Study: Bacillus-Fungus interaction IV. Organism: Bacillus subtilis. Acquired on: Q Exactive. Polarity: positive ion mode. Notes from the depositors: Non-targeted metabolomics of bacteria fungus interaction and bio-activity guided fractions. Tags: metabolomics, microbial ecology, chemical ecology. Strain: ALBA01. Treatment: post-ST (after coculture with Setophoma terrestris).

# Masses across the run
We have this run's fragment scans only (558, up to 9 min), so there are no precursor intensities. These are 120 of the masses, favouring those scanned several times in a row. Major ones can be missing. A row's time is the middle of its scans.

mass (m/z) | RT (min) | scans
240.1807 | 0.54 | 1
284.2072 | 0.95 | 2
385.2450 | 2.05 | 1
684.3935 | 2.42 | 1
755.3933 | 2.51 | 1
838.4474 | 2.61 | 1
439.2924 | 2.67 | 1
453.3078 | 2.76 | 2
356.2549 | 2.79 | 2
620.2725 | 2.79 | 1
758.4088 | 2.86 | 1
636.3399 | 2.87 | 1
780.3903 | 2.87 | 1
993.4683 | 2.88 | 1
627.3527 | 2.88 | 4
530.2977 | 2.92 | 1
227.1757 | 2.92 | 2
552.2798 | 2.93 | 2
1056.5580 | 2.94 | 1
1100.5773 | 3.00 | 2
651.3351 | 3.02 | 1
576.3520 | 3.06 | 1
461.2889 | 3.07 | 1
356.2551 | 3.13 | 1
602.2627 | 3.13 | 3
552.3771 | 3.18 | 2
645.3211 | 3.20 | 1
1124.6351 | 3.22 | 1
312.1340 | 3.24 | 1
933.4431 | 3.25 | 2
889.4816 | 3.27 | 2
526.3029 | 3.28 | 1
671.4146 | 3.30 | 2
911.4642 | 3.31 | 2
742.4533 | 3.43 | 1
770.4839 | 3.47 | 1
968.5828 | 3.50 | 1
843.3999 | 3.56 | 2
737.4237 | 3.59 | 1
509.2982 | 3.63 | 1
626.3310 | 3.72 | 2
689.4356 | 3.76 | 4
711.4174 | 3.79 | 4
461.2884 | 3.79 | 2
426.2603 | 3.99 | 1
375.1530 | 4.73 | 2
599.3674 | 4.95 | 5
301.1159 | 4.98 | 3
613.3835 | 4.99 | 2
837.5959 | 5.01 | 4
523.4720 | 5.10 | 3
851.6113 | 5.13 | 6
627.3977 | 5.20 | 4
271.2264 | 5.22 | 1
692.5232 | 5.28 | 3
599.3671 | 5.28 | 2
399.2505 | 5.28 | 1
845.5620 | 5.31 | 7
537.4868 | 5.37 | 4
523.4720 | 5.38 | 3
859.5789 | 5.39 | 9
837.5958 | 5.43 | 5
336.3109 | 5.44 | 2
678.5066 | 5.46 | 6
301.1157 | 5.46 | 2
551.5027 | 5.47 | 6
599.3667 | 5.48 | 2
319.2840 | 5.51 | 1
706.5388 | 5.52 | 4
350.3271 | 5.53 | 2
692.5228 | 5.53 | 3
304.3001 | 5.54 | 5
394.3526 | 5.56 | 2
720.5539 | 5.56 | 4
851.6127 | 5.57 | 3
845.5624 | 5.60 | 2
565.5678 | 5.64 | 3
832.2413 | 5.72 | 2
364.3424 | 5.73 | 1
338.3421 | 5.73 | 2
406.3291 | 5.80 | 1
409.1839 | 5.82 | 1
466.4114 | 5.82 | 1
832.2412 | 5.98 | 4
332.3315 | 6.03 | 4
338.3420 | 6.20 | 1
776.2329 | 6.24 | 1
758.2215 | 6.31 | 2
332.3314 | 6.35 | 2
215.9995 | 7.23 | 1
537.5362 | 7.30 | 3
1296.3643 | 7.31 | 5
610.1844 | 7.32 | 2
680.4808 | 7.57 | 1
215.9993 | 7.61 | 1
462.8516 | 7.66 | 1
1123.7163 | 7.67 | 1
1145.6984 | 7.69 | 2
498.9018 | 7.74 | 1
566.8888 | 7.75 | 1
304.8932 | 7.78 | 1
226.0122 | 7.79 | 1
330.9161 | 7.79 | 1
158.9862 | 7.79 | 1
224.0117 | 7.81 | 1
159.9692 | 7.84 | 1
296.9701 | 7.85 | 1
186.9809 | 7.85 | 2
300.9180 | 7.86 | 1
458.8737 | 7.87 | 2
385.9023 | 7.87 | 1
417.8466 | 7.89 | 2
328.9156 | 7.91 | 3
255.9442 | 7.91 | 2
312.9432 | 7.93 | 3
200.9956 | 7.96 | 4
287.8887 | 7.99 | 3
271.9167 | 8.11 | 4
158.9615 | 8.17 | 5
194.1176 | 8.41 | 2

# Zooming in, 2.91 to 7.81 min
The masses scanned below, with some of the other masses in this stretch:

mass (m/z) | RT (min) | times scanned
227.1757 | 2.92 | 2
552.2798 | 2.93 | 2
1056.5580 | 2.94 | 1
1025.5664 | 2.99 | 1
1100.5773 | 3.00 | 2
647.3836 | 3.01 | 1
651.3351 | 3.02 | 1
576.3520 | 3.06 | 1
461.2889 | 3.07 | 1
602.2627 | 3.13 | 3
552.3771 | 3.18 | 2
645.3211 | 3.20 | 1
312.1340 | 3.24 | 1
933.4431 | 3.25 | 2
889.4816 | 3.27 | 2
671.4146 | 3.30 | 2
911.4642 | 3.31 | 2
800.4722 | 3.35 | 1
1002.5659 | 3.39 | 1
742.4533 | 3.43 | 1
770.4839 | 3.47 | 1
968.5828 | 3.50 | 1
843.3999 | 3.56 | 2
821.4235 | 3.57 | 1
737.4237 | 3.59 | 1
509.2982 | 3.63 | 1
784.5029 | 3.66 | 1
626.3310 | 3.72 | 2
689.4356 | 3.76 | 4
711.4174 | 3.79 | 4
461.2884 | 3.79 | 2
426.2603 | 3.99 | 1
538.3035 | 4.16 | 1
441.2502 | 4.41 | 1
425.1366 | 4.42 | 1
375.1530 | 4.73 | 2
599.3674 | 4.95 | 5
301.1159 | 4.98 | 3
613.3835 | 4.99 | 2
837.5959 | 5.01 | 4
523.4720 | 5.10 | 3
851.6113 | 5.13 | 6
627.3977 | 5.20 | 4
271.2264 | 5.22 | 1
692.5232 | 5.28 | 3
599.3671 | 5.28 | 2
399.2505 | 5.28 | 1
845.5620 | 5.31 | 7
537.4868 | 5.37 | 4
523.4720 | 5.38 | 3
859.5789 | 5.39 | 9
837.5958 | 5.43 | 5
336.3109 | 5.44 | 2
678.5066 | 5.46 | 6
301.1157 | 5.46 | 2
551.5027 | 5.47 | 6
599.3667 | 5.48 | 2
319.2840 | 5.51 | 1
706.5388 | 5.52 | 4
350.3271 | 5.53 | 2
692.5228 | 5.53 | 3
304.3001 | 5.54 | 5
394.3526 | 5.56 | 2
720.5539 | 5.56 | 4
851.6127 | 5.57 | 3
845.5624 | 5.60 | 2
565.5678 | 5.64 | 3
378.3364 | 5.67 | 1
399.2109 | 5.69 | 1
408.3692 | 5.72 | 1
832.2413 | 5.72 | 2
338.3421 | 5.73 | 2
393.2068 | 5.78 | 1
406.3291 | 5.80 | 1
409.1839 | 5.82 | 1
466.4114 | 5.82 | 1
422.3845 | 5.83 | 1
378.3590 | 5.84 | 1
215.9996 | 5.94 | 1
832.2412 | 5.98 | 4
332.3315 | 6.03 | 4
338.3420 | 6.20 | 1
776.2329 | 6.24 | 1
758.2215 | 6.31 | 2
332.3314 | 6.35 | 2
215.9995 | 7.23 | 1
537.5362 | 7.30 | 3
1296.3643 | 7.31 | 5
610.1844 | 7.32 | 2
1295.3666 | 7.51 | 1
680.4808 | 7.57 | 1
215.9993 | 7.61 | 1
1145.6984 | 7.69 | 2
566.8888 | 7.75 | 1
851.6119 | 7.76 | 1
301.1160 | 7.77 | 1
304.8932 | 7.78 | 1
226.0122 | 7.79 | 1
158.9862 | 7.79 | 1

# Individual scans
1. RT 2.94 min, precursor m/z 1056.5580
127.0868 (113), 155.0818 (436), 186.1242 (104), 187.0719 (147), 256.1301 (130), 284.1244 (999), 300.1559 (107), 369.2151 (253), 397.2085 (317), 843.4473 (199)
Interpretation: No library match. Formula: undetermined. Low-mass fragments fit 155.0818 C7H11N2O2+, 127.0868 C6H11N2O+.

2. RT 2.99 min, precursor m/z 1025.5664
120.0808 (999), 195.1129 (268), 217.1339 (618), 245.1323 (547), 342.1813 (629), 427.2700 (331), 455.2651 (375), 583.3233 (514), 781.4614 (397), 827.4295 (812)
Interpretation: Tentative composition C50H77N10O13+.
Assigned peaks:
342.1813 C19H24N3O3+
217.1339 C13H17N2O+
195.1129 C10H15N2O2+
120.0808 C8H10N+

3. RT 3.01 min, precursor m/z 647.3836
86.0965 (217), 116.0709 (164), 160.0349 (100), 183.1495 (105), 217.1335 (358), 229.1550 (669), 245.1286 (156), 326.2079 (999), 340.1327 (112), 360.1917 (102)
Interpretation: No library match. Formula: undetermined. Low-mass fragments fit 116.0709 C5H10NO2+, 86.0965 C5H12N+.

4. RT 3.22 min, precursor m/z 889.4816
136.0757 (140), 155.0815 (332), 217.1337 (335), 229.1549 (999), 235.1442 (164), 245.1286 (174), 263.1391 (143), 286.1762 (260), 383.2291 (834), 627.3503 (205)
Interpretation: Tentatively CCC(C)C(NC(=O)C1CCCN1C(=O)CNC(=O)C1CCCN1C(=O)C(Cc1ccccc1)NC(=O)C1CCCN1C(=O)C(Cc1ccc(O)cc1)NC(=O)C(N)C(C)C)C(=O)O or a related isomer (C46H64N8O10, [M+H]+). Likely class: Carboxylic acids and derivatives.
Assigned peaks:
286.1762 C13H24N3O4+
263.1391 C14H19N2O3+
245.1286 C14H17N2O2+
235.1442 C13H19N2O2+
229.1549 C11H21N2O3+
217.1337 C13H17N2O+
155.0815 C7H11N2O2+
136.0757 C8H10NO+
Chance of each structure for C46H64N8O10 [M+H]+:
0.37 CCC(C)C(NC(=O)C1CCCN1C(=O)CNC(=O)C1CCCN1C(=O)C(Cc1ccccc1)NC(=O)C1CCCN1C(=O)C(Cc1ccc(O)cc1)NC(=O)C(N)C(C)C)C(=O)O
0.03 CCC(C)C(NC(=O)C1CCCN1C(=O)CNC(=O)C1CCCN1C(=O)C(Cc1ccccc1)NC(=O)C1CCCN1C(=O)C(NC(=O)C(N)Cc1ccc(O)cc1)C(C)C)C(=O)O (in silico)
0.60 not listed

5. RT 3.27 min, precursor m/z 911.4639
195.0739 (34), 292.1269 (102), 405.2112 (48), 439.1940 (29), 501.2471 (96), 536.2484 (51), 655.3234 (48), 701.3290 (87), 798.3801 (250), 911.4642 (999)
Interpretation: Appears at about the same time as scan 4, and the two masses fit one molecule, C46H64N8O10, as [M+H]+ there and [M+Na]+ here. Tentatively CCC(C)C(NC(=O)C1CCCN1C(=O)CNC(=O)C1CCCN1C(=O)C(Cc1ccccc1)NC(=O)C1CCCN1C(=O)C(Cc1ccc(O)cc1)NC(=O)C(N)C(C)C)C(=O)O or a related isomer (C46H64N8O10, [M+Na]+).
Assigned peaks:
911.4642 precursor
292.1269 C12H19N3NaO4+

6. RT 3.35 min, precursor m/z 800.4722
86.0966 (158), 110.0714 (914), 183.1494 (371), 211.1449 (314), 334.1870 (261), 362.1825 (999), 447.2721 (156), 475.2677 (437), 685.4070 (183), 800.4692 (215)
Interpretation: Ion C39H62N9O9+, likely [M+H]+ of C39H61N9O9; structure open.
Assigned peaks:
800.4692 precursor
211.1449 C11H19N2O2+
183.1494 C10H19N2O+
110.0714 C5H8N3+
86.0966 C5H12N+

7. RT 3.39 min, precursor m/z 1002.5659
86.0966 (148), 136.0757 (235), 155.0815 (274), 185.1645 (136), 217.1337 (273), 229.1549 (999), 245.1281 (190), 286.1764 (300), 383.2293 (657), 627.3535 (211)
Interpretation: Tentative composition C52H76N9O11+.
Assigned peaks:
245.1281 C14H17N2O2+
229.1549 C11H21N2O3+
217.1337 C13H17N2O+
185.1645 C10H21N2O+
155.0815 C7H11N2O2+
136.0757 C8H10NO+
86.0966 C5H12N+

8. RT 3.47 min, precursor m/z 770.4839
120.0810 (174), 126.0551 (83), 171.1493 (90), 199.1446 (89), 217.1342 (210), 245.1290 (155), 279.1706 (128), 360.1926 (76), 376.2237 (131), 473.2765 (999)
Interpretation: Ion C40H64N7O8+, likely [M+H]+ of C40H63N7O8; structure open.
Assigned peaks:
473.2765 C25H37N4O5+
279.1706 C15H23N2O3+
245.1290 C14H17N2O2+
217.1342 C13H17N2O+
199.1446 C10H19N2O2+
171.1493 C9H19N2O+
126.0551 C6H8NO2+
120.0810 C8H10N+
Chance of each structure for C40H63N7O8 [M+H]+:
0.14 CC(C)CC(NC(=O)C(Cc1ccccc1)NC(=O)C1CCCN1C(=O)C1CCCN1C(=O)C(NC(=O)C(NC(=O)C(N)C(C)C)C(C)C)C(C)C)C(=O)O (in silico)
0.86 not listed

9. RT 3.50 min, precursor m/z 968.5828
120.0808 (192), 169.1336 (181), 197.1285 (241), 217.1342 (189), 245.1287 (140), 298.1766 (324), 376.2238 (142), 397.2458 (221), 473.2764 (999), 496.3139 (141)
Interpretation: Tentatively CC(C)CC(NC(=O)C(Cc1ccccc1)NC(=O)C1CCCN1C(=O)C1CCCN1C(=O)C(NC(=O)C(NC(=O)C(NC(=O)C1CCCN1C(=O)C(N)C(C)O)C(C)C)C(C)C)C(C)C)C(=O)O or a related isomer (C49H77N9O11, [M+H]+). Likely class: Polypeptides.
Assigned peaks:
245.1287 C14H17N2O2+
217.1342 C13H17N2O+
197.1285 C10H17N2O2+
169.1336 C9H17N2O+
120.0808 C8H10N+
Chance of each structure for C49H77N9O11 [M+H]+:
0.29 CC(C)CC(NC(=O)C(Cc1ccccc1)NC(=O)C1CCCN1C(=O)C1CCCN1C(=O)C(NC(=O)C(NC(=O)C(NC(=O)C1CCCN1C(=O)C(N)C(C)O)C(C)C)C(C)C)C(C)C)C(=O)O
0.71 not listed

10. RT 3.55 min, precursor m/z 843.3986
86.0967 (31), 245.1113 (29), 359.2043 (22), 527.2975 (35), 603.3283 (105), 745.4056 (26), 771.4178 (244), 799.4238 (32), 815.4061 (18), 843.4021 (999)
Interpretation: Tentative composition C41H56N8NaO10+.
Assigned peaks:
843.4021 precursor
815.4061 C40H56N8NaO9+
745.4056 C39H53N8O7+
86.0967 C5H12N+

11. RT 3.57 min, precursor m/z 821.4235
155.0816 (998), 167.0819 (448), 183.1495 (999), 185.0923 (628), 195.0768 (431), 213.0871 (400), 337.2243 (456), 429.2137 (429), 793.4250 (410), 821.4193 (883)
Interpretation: Ion C41H57N8O10+, likely [M+H]+ of C41H56N8O10; structure open. Likely class: Carboxylic acids and derivatives.
Assigned peaks:
821.4193 precursor
793.4250 C40H57N8O9+
337.2243 C17H29N4O3+
213.0871 C9H13N2O4+
195.0768 C9H11N2O3+
185.0923 C8H13N2O3+
183.1495 C10H19N2O+
167.0819 C8H11N2O2+
155.0816 C7H11N2O2+

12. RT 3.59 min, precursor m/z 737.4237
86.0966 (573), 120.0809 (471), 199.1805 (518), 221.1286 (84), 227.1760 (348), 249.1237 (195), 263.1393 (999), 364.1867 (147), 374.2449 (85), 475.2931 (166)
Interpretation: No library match. Formula: undetermined. Low-mass fragments fit 120.0809 C8H10N+, 86.0966 C5H12N+.

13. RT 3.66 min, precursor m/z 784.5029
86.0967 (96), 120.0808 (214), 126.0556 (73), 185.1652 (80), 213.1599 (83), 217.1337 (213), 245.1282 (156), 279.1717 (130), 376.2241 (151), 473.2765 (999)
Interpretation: Ion C41H66N7O8+, likely [M+H]+ of C41H65N7O8; structure open.
Assigned peaks:
473.2765 C25H37N4O5+
279.1717 C15H23N2O3+
245.1282 C14H17N2O2+
217.1337 C13H17N2O+
213.1599 C11H21N2O2+
185.1652 C10H21N2O+
126.0556 C6H8NO2+
120.0808 C8H10N+
86.0967 C5H12N+

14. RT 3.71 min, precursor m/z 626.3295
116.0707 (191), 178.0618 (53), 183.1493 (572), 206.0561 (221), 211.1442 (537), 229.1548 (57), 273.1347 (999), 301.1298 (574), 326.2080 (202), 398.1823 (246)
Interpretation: Ion C31H44N7O7+, likely [M+H]+ of C31H43N7O7; structure open.
Assigned peaks:
398.1823 C20H24N5O4+
229.1548 C11H21N2O3+
211.1442 C11H19N2O2+
206.0561 C9H8N3O3+
183.1493 C10H19N2O+
178.0618 C8H8N3O2+
116.0707 C5H10NO2+

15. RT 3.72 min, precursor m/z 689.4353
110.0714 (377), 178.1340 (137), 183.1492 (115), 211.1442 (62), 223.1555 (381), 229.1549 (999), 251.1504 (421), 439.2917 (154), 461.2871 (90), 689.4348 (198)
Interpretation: Tentatively CC(C)CC(NC(=O)C1CCCN1C(=O)C(CC(C)C)NC(=O)C1CCCN1C(=O)C(CC(C)C)NC(=O)C(N)Cc1cnc[nH]1)C(=O)O or a related isomer (C34H56N8O7, [M+H]+).
Assigned peaks:
689.4348 precursor
461.2871 C23H37N6O4+
251.1504 C12H19N4O2+
229.1549 C11H21N2O3+
223.1555 C11H19N4O+
211.1442 C11H19N2O2+
183.1492 C10H19N2O+
178.1340 C10H16N3+
110.0714 C5H8N3+
Chance of each structure for C34H56N8O7 [M+H]+:
0.19 CC(C)CC(NC(=O)C1CCCN1C(=O)C(CC(C)C)NC(=O)C1CCCN1C(=O)C(CC(C)C)NC(=O)C(N)Cc1cnc[nH]1)C(=O)O
0.04 CC(C)CC(N)C(=O)NC(Cc1cnc[nH]1)C(=O)NC(CC(C)C)C(=O)N1CCCC1C(=O)NC(CC(C)C)C(=O)N1CCCC1C(=O)O
0.77 not listed

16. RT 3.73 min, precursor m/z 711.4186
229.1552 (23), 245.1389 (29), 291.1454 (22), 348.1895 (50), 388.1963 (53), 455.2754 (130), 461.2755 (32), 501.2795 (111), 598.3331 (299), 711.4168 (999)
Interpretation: Appears at about the same time as scan 15, and the two masses fit one molecule, C34H56N8O7, as [M+H]+ there and [M+Na]+ here. So this ion is probably C34H56N8NaO7+.
Assigned peaks:
711.4168 precursor
388.1963 C17H27N5NaO4+
229.1552 C11H21N2O3+
Chance of each structure for C34H56N8O7 [M+Na]+:
0.27 CC(C)CC(NC(=O)C1CCCN1C(=O)C(CC(C)C)NC(=O)C1CCCN1C(=O)C(CC(C)C)NC(=O)C(N)Cc1cnc[nH]1)C(=O)O
0.73 not listed

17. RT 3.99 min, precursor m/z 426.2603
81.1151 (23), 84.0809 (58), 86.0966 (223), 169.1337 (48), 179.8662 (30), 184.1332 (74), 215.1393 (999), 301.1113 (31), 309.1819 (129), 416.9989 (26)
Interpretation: Ion C21H36N3O6+, likely [M+H]+ of C21H35N3O6; structure open.
Assigned peaks:
309.1819 C16H25N2O4+
215.1393 C10H19N2O3+
184.1332 C10H18NO2+
169.1337 C9H17N2O+
86.0966 C5H12N+
84.0809 C5H10N+

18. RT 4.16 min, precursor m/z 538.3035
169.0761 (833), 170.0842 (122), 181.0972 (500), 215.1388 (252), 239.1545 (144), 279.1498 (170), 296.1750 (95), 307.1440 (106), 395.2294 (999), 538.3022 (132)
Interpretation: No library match. Formula: undetermined.

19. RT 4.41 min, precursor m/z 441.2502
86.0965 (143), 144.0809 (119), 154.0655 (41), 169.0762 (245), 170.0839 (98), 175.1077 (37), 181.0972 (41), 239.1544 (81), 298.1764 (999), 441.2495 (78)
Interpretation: Ion C24H33N4O4+, likely [M+H]+ of C24H32N4O4; structure open.
Assigned peaks:
441.2495 precursor
298.1764 C14H24N3O4+
239.1544 C16H19N2+
181.0972 C9H13N2O2+
169.0762 C11H9N2+
154.0655 C11H8N+
144.0809 C10H10N+
86.0965 C5H12N+

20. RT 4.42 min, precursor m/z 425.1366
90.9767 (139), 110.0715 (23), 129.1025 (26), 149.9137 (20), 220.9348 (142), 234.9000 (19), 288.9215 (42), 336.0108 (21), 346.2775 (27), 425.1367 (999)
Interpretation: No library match. Formula: undetermined. Low-mass fragments fit 129.1025 C6H13N2O+, 110.0715 C5H8N3+.

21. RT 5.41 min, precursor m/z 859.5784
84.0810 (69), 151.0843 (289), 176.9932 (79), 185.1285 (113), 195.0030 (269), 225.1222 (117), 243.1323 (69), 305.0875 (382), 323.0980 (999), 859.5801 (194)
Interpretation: Ion C43H85N2NaO11P+, likely [M+Na]+ of C43H85N2O11P; structure open. This ion alone may not settle the call.
Assigned peaks:
859.5801 precursor
243.1323 C9H20N2NaO4+
225.1222 C9H18N2NaO3+
185.1285 C9H17N2O2+
176.9932 C3H7NaO5P+
151.0843 C6H12N2NaO+
84.0810 C5H10N+

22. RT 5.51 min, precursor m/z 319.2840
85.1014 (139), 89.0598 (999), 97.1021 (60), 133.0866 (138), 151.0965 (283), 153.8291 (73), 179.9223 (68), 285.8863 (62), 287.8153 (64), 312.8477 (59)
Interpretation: Likely Triethylene Glycol Monododecyl Ether, CCCCCCCCCCCCOCCOCCOCCO or a close isomer (C18H38O4, [M+H]+). Likely class: Organooxygen compounds.
Assigned peaks:
151.0965 C6H15O4+
97.1021 C7H13+
85.1014 C6H13+

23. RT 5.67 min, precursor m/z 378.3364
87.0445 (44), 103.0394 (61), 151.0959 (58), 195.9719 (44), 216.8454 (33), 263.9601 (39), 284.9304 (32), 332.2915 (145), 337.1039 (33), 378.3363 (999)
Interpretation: Ion C22H45NNaO2+, likely [M+Na]+ of C22H45NO2; structure open. Likely class: Fatty Acyls. This ion alone may not settle the call.
Assigned peaks:
378.3363 precursor
332.2915 C20H39NNaO+
87.0445 C4H7O2+

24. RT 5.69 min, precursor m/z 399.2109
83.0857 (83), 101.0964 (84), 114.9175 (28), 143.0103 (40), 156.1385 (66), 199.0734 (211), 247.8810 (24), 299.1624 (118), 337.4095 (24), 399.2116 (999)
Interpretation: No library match. Formula: undetermined. Low-mass fragments fit 156.1385 C9H18NO+, 101.0964 C6H13O+, 83.0857 C6H11+.

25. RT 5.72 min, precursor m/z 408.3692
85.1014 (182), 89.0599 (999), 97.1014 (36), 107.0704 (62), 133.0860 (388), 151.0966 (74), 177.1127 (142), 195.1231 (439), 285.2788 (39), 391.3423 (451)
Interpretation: Tentatively 2-[2-[2-(2-tetradecoxyethoxy)ethoxy]ethoxy]ethanol, CCCCCCCCCCCCCCOCCOCCOCCOCCO or a related isomer (C22H46O5, [M+NH4]+). Likely class: Organooxygen compounds.
Assigned peaks:
391.3423 C22H47O5+
195.1231 C8H19O5+
151.0966 C6H15O4+
107.0704 C4H11O3+
85.1014 C6H13+

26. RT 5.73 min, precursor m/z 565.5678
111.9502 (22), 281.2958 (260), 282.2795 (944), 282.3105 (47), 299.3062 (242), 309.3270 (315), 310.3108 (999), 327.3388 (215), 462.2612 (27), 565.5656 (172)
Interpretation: Tentatively N-[2-(hexadecanoylamino)ethyl]octadecanamide, CCCCCCCCCCCCCCCCCC(=O)NCCNC(=O)CCCCCCCCCCCCCCC or a related isomer (C36H72N2O2, [M+H]+).
Assigned peaks:
565.5656 precursor
327.3388 C20H43N2O+
310.3108 C20H40NO+
309.3270 C20H41N2+
299.3062 C18H39N2O+
282.2795 C18H36NO+
281.2958 C18H37N2+
Chance of each structure for C36H72N2O2 [M+H]+:
0.43 N-[2-(hexadecanoylamino)ethyl]octadecanamide, CCCCCCCCCCCCCCCCCC(=O)NCCNC(=O)CCCCCCCCCCCCCCC
0.57 not listed

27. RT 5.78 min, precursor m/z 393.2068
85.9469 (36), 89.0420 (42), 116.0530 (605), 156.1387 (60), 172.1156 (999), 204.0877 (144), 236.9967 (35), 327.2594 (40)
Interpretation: Ion C18H37N2OS3+, likely [M+H]+ of C18H36N2OS3; structure open.
Assigned peaks:
204.0877 C9H18NS2+
172.1156 C9H18NS+
156.1387 C9H18NO+
116.0530 C5H10NS+
89.0420 C4H9S+
Chance of each structure for C18H36N2OS3 [M+H]+:
0.10 CCCCN(CCCC)C(=O)SSC(=S)N(CCCC)CCCC (in silico)
0.05 CCCCN(CCCC)C(=S)S(=O)C(=S)N(CCCC)CCCC (in silico)
0.85 not listed

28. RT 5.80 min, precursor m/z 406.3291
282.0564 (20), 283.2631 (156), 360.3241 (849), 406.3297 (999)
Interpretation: Ion C23H45NNaO3+, likely [M+Na]+ of C23H45NO3; structure open.
Assigned peaks:
406.3297 precursor
360.3241 C22H43NNaO+
283.2631 C18H35O2+
Chance of each structure for C23H45NO3 [M+Na]+:
0.16 Serinolamide A, CCCCCCCCCCCCCC=CCCC(=O)N(C)C(CO)COC
0.04 11-(dodecanoylamino)undecanoic acid, CCCCCCCCCCCC(=O)NCCCCCCCCCCC(=O)O
0.80 not listed

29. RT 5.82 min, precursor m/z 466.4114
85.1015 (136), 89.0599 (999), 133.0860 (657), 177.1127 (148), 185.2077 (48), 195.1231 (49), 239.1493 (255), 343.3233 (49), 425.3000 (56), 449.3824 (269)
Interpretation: Tentatively CCCCCCCCCCCCCCCOCCOCCOCCOCCOCCO or a related isomer (C25H52O6, [M+NH4]+). Likely class: Organooxygen compounds.
Assigned peaks:
449.3824 C25H53O6+
239.1493 C10H23O6+
195.1231 C8H19O5+
85.1015 C6H13+

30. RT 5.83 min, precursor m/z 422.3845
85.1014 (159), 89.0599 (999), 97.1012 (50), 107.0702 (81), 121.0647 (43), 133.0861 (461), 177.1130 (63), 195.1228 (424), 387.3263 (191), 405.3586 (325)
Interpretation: Tentatively 2-[2-[2-(2-pentadecoxyethoxy)ethoxy]ethoxy]ethanol, CCCCCCCCCCCCCCCOCCOCCOCCOCCO or a related isomer (C23H48O5, [M+NH4]+). Likely class: Organooxygen compounds.
Assigned peaks:
405.3586 C23H49O5+
195.1228 C8H19O5+
121.0647 C8H9O+
107.0702 C4H11O3+
97.1012 C7H13+
85.1014 C6H13+

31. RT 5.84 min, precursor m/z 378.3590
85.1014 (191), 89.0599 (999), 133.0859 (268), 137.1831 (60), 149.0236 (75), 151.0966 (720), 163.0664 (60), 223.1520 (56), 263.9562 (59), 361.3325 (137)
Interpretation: Tentatively 2-[2-(2-pentadecoxyethoxy)ethoxy]ethanol, CCCCCCCCCCCCCCCOCCOCCOCCO or a related isomer (C21H44O4, [M+NH4]+). Likely class: Organooxygen compounds.
Assigned peaks:
361.3325 C21H45O4+
151.0966 C6H15O4+
85.1014 C6H13+

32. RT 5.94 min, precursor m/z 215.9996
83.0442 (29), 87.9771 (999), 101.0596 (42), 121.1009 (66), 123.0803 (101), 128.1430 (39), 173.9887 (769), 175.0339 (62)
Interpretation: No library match. Formula: undetermined. Precursor loses C2H2O to 173.9887.

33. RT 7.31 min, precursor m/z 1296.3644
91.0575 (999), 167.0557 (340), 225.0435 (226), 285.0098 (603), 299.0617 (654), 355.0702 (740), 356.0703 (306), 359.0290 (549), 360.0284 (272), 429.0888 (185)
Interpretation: Reads as siloxane background ion.

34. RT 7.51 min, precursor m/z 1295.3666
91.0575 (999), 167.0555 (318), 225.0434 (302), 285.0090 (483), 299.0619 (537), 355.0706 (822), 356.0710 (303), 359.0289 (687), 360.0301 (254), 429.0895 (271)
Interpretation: Reads as siloxane background ion.

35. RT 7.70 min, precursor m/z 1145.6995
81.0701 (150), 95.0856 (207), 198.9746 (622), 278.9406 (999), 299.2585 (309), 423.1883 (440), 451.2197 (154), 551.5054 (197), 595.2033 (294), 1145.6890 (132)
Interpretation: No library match. Formula: undetermined. Low-mass fragments fit 95.0856 C7H11+, 81.0701 C6H9+.

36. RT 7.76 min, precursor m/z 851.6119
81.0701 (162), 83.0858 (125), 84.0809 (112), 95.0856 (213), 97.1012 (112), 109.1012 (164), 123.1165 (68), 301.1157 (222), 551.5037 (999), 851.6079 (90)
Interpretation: Ion C44H88N2O11P+, likely [M+H]+ of C44H87N2O11P; structure open. Likely class: Glycerophospholipids.
Assigned peaks:
851.6079 precursor
551.5037 C35H67O4+
123.1165 C9H15+
109.1012 C8H13+
97.1012 C7H13+
95.0856 C7H11+
84.0809 C5H10N+
83.0858 C6H11+
81.0701 C6H9+
Chance of each structure for C44H87N2O11P [M+H]+:
0.29 CCC(C)CCCCCCCCCCCCC(=O)OCC(COP(=O)(O)OCC(O)COC(=O)C(N)CCCCN)OC(=O)CCCCCCCCCCC(C)CC
0.17 CCCCCCCCCCCCCCCC(=O)OCC(COP(=O)(O)OCC(O)COC(=O)C(N)CCCCN)OC(=O)CCCCCCCCCCCCCCC
0.13 CCCCCCCCCCCCCCCCC(=O)OCC(COP(=O)(O)OCC(O)COC(=O)C(N)CCCCN)OC(=O)CCCCCCCCCCCCCC
0.41 not listed

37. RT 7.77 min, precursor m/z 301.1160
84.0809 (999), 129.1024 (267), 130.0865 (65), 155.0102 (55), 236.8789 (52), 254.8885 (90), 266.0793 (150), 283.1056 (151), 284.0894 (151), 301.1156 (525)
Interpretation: Ion C9H22N2O7P+, likely [M+H]+ of C9H21N2O7P; structure open.
Assigned peaks:
301.1156 precursor
284.0894 C9H19NO7P+
283.1056 C9H20N2O6P+
266.0793 C9H17NO6P+
155.0102 C3H8O5P+
130.0865 C6H12NO2+
129.1024 C6H13N2O+
84.0809 C5H10N+
Chance of each structure for C9H21N2O7P [M+H]+:
0.18 NCCCCC(N)C(=O)OCC(O)COP(=O)(O)O (in silico)
0.82 not listed

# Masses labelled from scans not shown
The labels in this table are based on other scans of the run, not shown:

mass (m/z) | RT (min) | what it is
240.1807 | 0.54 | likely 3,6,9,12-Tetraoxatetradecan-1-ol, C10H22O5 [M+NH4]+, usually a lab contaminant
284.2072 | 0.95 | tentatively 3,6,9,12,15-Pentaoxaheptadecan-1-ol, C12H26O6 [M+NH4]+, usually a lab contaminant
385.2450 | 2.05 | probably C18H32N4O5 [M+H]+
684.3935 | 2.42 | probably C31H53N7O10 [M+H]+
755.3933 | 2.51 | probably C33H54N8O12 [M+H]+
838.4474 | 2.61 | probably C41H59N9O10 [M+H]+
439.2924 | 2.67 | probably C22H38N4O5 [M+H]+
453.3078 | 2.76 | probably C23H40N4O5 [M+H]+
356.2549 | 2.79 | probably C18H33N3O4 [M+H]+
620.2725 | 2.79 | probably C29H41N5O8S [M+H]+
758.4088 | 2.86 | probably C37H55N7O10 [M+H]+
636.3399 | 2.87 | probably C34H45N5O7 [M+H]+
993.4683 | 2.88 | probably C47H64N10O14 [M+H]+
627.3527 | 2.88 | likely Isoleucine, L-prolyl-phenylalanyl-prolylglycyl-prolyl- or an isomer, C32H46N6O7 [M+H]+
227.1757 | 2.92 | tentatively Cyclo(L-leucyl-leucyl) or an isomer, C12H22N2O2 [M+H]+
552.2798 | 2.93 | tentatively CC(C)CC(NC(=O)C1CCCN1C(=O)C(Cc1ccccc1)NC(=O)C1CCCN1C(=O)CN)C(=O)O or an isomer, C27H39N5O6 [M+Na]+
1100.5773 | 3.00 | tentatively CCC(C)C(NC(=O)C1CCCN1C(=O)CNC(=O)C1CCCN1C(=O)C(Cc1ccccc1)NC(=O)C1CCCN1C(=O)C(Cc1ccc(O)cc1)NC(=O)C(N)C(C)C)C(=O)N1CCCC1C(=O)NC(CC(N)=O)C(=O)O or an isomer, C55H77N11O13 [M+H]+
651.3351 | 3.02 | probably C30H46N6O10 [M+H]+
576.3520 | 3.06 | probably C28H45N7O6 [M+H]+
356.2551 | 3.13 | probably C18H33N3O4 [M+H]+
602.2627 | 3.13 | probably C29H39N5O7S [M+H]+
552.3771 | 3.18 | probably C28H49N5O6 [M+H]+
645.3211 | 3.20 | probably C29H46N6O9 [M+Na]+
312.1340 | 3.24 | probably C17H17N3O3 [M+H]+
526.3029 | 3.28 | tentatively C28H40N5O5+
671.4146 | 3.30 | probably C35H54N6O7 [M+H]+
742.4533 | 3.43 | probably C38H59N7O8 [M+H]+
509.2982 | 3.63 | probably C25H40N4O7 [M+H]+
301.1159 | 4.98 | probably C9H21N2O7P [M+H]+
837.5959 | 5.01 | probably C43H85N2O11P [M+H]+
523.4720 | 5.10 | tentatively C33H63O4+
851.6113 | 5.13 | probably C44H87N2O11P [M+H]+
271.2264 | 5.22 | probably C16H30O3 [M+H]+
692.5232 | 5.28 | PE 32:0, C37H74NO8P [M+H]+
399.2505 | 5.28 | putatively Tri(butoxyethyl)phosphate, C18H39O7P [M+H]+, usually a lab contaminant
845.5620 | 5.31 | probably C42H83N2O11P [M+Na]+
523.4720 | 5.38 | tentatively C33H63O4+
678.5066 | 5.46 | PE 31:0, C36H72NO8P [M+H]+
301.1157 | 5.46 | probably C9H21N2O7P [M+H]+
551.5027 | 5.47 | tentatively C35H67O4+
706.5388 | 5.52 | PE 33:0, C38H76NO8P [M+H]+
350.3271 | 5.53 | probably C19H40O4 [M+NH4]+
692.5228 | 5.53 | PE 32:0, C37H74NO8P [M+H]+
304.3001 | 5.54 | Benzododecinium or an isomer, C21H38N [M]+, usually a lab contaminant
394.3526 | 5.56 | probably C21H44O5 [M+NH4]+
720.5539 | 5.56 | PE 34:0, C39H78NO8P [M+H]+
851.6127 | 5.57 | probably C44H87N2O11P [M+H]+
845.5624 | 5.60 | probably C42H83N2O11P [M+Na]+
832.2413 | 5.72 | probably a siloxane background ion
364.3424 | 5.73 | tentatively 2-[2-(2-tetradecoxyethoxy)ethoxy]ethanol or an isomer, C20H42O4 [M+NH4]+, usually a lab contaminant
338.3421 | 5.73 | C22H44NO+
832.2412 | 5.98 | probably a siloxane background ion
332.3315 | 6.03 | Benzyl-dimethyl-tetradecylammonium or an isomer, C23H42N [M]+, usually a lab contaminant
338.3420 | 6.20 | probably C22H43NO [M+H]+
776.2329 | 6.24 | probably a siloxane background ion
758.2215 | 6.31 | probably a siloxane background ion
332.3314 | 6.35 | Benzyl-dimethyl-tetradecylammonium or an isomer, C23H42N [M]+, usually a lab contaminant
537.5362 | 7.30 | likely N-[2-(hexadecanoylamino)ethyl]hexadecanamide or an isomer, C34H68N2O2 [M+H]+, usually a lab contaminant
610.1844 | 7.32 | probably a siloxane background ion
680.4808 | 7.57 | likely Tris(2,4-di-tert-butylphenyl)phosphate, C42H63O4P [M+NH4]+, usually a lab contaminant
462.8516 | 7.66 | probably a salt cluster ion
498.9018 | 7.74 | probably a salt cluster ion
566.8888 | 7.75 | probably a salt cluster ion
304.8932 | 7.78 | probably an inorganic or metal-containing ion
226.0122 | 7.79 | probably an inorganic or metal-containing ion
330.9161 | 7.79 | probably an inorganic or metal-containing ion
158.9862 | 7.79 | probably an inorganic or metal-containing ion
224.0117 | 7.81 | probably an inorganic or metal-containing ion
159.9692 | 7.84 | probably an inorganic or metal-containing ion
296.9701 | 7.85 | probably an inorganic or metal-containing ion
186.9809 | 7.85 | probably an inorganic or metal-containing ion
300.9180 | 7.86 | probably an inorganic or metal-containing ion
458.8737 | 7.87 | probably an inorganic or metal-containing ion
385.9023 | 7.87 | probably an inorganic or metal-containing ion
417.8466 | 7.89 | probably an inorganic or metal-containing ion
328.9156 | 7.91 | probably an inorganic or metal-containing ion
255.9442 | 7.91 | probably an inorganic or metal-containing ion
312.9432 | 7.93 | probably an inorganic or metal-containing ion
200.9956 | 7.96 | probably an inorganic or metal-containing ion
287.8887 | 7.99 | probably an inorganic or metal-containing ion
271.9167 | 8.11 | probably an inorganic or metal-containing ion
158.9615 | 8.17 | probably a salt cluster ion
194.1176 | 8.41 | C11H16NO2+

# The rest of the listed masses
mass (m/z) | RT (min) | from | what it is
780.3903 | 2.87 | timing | probably [M+Na]+ of the molecule that gives 758.4088 (C37H55N7O10)
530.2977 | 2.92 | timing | probably [M+H]+ of the molecule that gives 552.2798 (C27H39N5O6)
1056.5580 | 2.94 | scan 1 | unassigned
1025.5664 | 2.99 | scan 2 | tentatively C50H77N10O13+
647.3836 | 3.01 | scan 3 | unassigned
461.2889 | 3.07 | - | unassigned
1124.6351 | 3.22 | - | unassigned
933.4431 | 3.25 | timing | probably [M+2Na-H]+ of the molecule that gives 889.4816 (C46H64N8O10)
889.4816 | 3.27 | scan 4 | tentatively CCC(C)C(NC(=O)C1CCCN1C(=O)CNC(=O)C1CCCN1C(=O)C(Cc1ccccc1)NC(=O)C1CCCN1C(=O)C(Cc1ccc(O)cc1)NC(=O)C(N)C(C)C)C(=O)O or an isomer, C46H64N8O10 [M+H]+
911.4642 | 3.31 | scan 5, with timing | probably [M+Na]+ of the molecule that gives 889.4816 (C46H64N8O10)
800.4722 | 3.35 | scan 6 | probably C39H61N9O9 [M+H]+
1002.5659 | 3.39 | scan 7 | tentatively C52H76N9O11+
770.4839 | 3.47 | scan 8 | probably C40H63N7O8 [M+H]+
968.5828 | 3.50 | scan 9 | tentatively CC(C)CC(NC(=O)C(Cc1ccccc1)NC(=O)C1CCCN1C(=O)C1CCCN1C(=O)C(NC(=O)C(NC(=O)C(NC(=O)C1CCCN1C(=O)C(N)C(C)O)C(C)C)C(C)C)C(C)C)C(=O)O or an isomer, C49H77N9O11 [M+H]+
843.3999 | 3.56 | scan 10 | tentatively C41H56N8NaO10+
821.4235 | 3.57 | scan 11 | probably C41H56N8O10 [M+H]+
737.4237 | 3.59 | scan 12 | unassigned
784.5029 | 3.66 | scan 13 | probably C41H65N7O8 [M+H]+
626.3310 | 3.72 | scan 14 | probably C31H43N7O7 [M+H]+
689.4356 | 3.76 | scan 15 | tentatively CC(C)CC(NC(=O)C1CCCN1C(=O)C(CC(C)C)NC(=O)C1CCCN1C(=O)C(CC(C)C)NC(=O)C(N)Cc1cnc[nH]1)C(=O)O or an isomer, C34H56N8O7 [M+H]+
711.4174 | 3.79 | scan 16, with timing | probably [M+Na]+ of the molecule that gives 689.4356 (C34H56N8O7)
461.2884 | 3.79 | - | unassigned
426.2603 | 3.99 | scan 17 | probably C21H35N3O6 [M+H]+
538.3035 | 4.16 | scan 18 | unassigned
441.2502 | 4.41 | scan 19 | probably C24H32N4O4 [M+H]+
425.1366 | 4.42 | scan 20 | unassigned
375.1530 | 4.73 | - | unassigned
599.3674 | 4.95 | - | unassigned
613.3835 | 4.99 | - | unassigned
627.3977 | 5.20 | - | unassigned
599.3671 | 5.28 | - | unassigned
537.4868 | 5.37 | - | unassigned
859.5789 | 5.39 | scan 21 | probably C43H85N2O11P [M+Na]+
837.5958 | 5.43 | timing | probably [M+H]+ of the molecule that gives 859.5789 (C43H85N2O11P)
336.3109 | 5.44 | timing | probably [M+NH4]+ of the molecule that gives 319.2840 (likely Triethylene Glycol Monododecyl Ether or an isomer), usually a lab contaminant
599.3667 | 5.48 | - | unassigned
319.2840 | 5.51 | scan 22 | likely Triethylene Glycol Monododecyl Ether or an isomer, C18H38O4 [M+H]+, usually a lab contaminant
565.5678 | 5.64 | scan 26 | tentatively N-[2-(hexadecanoylamino)ethyl]octadecanamide or an isomer, C36H72N2O2 [M+H]+, usually a lab contaminant
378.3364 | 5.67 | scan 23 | probably C22H45NO2 [M+Na]+
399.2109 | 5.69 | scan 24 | unassigned
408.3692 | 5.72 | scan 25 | tentatively 2-[2-[2-(2-tetradecoxyethoxy)ethoxy]ethoxy]ethanol or an isomer, C22H46O5 [M+NH4]+, usually a lab contaminant
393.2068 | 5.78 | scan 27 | probably C18H36N2OS3 [M+H]+
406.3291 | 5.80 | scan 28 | probably C23H45NO3 [M+Na]+
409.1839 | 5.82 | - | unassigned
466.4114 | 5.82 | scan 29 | tentatively CCCCCCCCCCCCCCCOCCOCCOCCOCCOCCO or an isomer, C25H52O6 [M+NH4]+, usually a lab contaminant
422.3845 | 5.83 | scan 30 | tentatively 2-[2-[2-(2-pentadecoxyethoxy)ethoxy]ethoxy]ethanol or an isomer, C23H48O5 [M+NH4]+, usually a lab contaminant
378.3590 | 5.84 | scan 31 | tentatively 2-[2-(2-pentadecoxyethoxy)ethoxy]ethanol or an isomer, C21H44O4 [M+NH4]+, usually a lab contaminant
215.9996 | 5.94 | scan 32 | unassigned
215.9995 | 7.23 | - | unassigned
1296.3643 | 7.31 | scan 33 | probably a siloxane background ion
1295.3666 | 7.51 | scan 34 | probably a siloxane background ion
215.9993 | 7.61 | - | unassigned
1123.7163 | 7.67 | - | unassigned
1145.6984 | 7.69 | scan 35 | unassigned
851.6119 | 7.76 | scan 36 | probably C44H87N2O11P [M+H]+
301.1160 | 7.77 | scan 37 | probably C9H21N2O7P [M+H]+

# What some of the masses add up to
- At 2.86 min, 2 masses probably come from one molecule, C37H55N7O10: 758.4088 [M+H]+ and 780.3903 [M+Na]+.
- At 2.93 min, 2 masses probably come from one molecule, tentatively CC(C)CC(NC(=O)C1CCCN1C(=O)C(Cc1ccccc1)NC(=O)C1CCCN1C(=O)CN)C(=O)O or an isomer (C27H39N5O6): 552.2798 [M+Na]+ and 530.2977 [M+H]+.
- At 3.27 min, 3 masses probably come from one molecule, tentatively CCC(C)C(NC(=O)C1CCCN1C(=O)CNC(=O)C1CCCN1C(=O)C(Cc1ccccc1)NC(=O)C1CCCN1C(=O)C(Cc1ccc(O)cc1)NC(=O)C(N)C(C)C)C(=O)O or an isomer (C46H64N8O10): 889.4816 [M+H]+, 911.4642 [M+Na]+ and 933.4431 [M+2Na-H]+.
- At 3.76 min, 2 masses probably come from one molecule, tentatively CC(C)CC(NC(=O)C1CCCN1C(=O)C(CC(C)C)NC(=O)C1CCCN1C(=O)C(CC(C)C)NC(=O)C(N)Cc1cnc[nH]1)C(=O)O or an isomer (C34H56N8O7): 689.4356 [M+H]+ and 711.4174 [M+Na]+.
- At 5.39 min, 2 masses probably come from one molecule, C43H85N2O11P: 859.5789 [M+Na]+ and 837.5958 [M+H]+.
- At 5.51 min, 2 masses probably come from one molecule, likely Triethylene Glycol Monododecyl Ether or an isomer (C18H38O4), usually a lab contaminant: 319.2840 [M+H]+ and 336.3109 [M+NH4]+.